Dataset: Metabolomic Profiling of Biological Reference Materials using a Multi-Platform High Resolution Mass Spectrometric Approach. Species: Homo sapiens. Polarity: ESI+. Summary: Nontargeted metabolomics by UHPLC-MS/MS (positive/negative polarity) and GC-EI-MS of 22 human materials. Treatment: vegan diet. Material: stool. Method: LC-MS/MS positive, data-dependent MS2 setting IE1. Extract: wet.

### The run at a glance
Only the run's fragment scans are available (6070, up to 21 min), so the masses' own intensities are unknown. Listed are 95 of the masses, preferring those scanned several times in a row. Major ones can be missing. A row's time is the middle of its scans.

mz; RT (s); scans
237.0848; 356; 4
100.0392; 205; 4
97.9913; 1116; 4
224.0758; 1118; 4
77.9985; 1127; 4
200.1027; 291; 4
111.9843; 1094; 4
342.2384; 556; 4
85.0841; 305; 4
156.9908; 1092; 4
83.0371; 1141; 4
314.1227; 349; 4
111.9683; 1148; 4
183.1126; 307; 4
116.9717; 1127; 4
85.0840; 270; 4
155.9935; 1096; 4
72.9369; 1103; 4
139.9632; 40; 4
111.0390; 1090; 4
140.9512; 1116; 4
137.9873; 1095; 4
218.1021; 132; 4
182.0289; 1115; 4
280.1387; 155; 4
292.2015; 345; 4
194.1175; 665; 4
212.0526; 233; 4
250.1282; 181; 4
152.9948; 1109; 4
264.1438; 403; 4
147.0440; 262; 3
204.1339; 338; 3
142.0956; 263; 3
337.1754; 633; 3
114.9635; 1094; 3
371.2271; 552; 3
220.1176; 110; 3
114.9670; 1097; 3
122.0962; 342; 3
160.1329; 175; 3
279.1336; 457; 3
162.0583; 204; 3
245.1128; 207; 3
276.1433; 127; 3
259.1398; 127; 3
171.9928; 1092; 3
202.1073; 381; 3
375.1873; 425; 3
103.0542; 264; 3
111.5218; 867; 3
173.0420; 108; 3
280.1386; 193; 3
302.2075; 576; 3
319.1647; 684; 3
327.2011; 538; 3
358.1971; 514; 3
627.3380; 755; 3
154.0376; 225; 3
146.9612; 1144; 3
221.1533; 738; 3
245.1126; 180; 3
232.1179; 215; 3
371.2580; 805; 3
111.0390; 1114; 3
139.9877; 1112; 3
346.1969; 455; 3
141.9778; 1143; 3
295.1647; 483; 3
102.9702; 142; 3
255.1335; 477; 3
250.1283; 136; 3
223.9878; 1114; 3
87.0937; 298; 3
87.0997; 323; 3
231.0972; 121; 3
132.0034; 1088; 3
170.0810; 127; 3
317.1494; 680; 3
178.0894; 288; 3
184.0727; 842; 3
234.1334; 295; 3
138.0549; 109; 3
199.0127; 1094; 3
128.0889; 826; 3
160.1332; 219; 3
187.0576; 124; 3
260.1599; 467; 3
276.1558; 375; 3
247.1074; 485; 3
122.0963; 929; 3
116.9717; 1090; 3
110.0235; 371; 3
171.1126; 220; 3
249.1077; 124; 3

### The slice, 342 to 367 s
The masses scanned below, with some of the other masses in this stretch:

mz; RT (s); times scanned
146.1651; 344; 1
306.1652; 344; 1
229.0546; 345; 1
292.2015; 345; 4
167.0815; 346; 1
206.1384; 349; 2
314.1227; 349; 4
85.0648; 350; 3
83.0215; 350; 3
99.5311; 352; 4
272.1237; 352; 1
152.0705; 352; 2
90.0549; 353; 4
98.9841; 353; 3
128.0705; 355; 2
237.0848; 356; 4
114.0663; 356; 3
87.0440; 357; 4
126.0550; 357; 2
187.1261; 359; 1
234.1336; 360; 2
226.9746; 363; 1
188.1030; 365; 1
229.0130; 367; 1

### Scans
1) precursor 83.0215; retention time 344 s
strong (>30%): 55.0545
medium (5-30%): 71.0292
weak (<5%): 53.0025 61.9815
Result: Best ion formula, uncertain: CH4N2NaO+. A better scan would help confirm this. Much of the strong signal is not assigned to this ion.

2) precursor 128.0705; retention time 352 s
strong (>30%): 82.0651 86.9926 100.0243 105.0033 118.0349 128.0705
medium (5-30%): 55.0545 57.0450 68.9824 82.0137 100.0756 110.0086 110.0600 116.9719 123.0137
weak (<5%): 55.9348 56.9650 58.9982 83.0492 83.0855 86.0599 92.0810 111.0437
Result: Best ion formula, uncertain: C6H10NO2+. Much of the strong signal is not assigned to this ion.

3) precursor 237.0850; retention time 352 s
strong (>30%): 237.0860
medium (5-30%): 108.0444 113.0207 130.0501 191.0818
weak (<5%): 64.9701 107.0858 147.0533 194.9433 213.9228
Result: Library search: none. Formula: undetermined. By mass alone: 130.0501 C5H8NO3+, 108.0444 C6H6NO+.

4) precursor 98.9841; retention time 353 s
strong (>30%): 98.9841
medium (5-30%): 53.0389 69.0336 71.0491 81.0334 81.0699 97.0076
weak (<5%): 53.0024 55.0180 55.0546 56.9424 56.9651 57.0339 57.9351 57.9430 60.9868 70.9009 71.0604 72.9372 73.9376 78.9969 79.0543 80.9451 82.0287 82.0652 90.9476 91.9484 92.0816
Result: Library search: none. Formula: undetermined.

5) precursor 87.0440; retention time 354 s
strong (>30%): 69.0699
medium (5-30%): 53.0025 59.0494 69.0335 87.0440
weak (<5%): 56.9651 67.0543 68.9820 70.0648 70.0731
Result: Composition C4H7O2+; not identified further. A better scan would help confirm this. Much of the strong signal is not assigned to this ion.

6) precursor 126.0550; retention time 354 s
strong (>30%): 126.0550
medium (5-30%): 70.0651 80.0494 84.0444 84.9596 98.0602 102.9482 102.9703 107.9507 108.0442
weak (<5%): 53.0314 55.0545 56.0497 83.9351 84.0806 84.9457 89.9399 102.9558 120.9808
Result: Composition C6H8NO2+; not identified further. May be an in-source fragment.
Annotated peaks: 55.0545 = C4H7+ (loss of C2HNO2); 56.0497 = C3H6N+ (loss of C3H2O2); 70.0651 = C4H8N+ (loss of C2O2); 80.0494 = C5H6N+ (loss of CH2O2); 84.0444 = C4H6NO+ (loss of C2H2O); 98.0602 = C5H8NO+ (loss of CO); 108.0442 = C6H6NO+ (loss of H2O); 126.0550 = C6H8NO2+ precursor

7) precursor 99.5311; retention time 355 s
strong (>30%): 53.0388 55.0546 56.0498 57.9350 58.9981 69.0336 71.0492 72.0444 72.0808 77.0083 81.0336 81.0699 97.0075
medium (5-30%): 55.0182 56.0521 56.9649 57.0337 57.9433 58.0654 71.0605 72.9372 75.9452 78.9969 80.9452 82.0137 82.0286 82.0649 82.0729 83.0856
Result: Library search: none. Formula: undetermined.

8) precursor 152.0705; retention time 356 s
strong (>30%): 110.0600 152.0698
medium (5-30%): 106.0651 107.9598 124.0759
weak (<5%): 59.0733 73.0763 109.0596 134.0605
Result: [M+H]+ of C8H9NO2, probably Acetaminophen, CC(=O)Nc1ccc(O)cc1.
Possible structures for C8H9NO2 [M+H]+ (probability): Acetaminophen, CC(=O)Nc1ccc(O)cc1, p=0.82; not listed, p=0.18
Annotated peaks: 106.0651 = C7H8N+ (loss of CH2O2); 110.0600 = C6H8NO+ (loss of C2H2O); 124.0759 = C7H10NO+ (loss of CO); 134.0605 = C8H8NO+ (loss of H2O); 152.0698 = C8H10NO2+ precursor

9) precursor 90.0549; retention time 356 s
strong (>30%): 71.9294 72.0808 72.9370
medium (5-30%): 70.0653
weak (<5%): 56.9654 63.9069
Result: Best ion formula, uncertain: C3H8NO2+. Much of the strong signal is not assigned to this ion.

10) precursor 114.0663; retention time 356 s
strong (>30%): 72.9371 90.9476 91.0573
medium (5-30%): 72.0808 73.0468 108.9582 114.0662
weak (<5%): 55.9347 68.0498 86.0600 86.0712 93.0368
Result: Best ion formula, uncertain: C4H8N3O+. This spectrum alone may not be enough to confirm it. Much of the strong signal is not assigned to this ion.

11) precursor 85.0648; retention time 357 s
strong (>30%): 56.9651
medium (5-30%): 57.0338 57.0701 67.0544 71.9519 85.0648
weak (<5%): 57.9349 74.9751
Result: Ion C5H9O+, likely [M+H]+ of C5H8O; structure open. Much of the strong signal is not assigned to this ion.

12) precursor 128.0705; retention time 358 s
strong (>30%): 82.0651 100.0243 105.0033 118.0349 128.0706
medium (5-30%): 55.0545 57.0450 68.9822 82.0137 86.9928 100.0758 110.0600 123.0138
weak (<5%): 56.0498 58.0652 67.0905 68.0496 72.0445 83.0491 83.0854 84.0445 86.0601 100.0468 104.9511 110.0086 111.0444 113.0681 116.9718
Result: Best ion formula, uncertain: C6H10NO2+.

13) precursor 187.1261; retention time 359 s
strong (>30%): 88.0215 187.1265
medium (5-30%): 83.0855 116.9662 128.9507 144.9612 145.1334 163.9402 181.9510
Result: Tentatively 3-cyclohexyl-1,1-dimethylthiourea, CN(C)C(=S)NC1CCCCC1 (C9H18N2S, [M+H]+). A better scan would help confirm this.
Possible structures for C9H18N2S [M+H]+ (probability): 3-cyclohexyl-1,1-dimethylthiourea, CN(C)C(=S)NC1CCCCC1, p=0.69; not listed, p=0.31
Annotated peaks: 83.0855 = C6H11+; 88.0215 = C3H6NS+ (loss of C6H13N); 187.1265 = C9H19N2S+ precursor

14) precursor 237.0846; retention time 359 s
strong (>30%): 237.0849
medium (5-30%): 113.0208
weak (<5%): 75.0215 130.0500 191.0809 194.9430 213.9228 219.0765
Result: Best ion formula, uncertain: C9H14N2NaO4+.
Annotated peaks: 113.0208 = C3H6NaO3+; 130.0500 = C5H8NO3+; 237.0849 = C9H14N2NaO4+ precursor

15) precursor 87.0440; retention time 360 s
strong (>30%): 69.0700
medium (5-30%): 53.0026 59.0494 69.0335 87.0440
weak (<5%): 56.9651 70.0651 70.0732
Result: Composition C4H7O2+; not identified further. A better scan would help confirm this. Much of the strong signal is not assigned to this ion.

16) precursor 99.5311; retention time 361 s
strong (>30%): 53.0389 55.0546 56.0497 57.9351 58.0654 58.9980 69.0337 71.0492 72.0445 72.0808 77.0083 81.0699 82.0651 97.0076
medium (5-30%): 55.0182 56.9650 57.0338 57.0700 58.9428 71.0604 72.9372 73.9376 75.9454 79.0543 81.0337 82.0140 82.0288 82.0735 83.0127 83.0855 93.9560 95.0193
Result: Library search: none. Formula: undetermined.

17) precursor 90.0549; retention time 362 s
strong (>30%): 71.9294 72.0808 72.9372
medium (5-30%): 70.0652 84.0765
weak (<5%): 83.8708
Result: Best ion formula, uncertain: C3H8NO2+. Much of the strong signal is not assigned to this ion.

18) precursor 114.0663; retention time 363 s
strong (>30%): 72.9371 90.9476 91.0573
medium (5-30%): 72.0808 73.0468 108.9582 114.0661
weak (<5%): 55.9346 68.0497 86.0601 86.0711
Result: Best ion formula, uncertain: C4H8N3O+. This spectrum alone may not be enough to confirm it. Much of the strong signal is not assigned to this ion.

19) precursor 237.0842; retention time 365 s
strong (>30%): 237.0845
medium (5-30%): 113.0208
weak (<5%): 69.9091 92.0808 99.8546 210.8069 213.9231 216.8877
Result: Best ion formula, uncertain: C9H14N2NaO4+.
Possible structures for C9H14N2O4 [M+Na]+ (probability): 1-(5-methylpyrazin-2-yl)butane-1,2,3,4-tetrol, Cc1cnc(C(O)C(O)C(O)CO)cn1, p=0.11; not listed, p=0.89
Annotated peaks: 113.0208 = C3H6NaO3+; 237.0845 = C9H14N2NaO4+ precursor

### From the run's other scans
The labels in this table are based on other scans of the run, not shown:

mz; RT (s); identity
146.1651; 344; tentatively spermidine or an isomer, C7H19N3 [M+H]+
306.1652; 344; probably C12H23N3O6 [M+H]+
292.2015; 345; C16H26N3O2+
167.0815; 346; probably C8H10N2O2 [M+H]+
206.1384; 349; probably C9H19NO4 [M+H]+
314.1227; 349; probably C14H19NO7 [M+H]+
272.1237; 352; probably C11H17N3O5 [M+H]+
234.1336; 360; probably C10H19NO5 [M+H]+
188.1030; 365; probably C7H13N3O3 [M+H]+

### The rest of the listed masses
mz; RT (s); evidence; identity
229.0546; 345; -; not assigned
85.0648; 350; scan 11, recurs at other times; probably C5H8O [M+H]+ (the spectrum may be mixed) (perhaps background, or a peak's tail)
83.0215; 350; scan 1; tentatively CH4N2NaO+ (the spectrum may be mixed)
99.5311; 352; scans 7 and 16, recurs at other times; not assigned (perhaps background, or a peak's tail)
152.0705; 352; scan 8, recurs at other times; likely Acetaminophen, C8H9NO2 [M+H]+ (perhaps background, or a peak's tail)
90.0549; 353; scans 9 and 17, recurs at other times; tentatively C3H8NO2+ (the spectrum may be mixed) (perhaps background, or a peak's tail)
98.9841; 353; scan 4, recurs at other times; not assigned (perhaps background, or a peak's tail)
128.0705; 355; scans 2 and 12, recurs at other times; tentatively C6H10NO2+ (the spectrum may be mixed) (perhaps background, or a peak's tail)
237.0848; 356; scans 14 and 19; tentatively C9H14N2NaO4+
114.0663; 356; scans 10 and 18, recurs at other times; tentatively C4H8N3O+ (the spectrum may be mixed) (perhaps background, or a peak's tail)
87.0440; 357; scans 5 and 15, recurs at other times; probably C4H7O2+ (the spectrum may be mixed) (perhaps background, or a peak's tail)
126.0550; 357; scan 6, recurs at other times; C6H8NO2+ (perhaps background, or a peak's tail)
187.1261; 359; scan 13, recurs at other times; tentatively 3-cyclohexyl-1,1-dimethylthiourea, C9H18N2S [M+H]+ (perhaps background, or a peak's tail)
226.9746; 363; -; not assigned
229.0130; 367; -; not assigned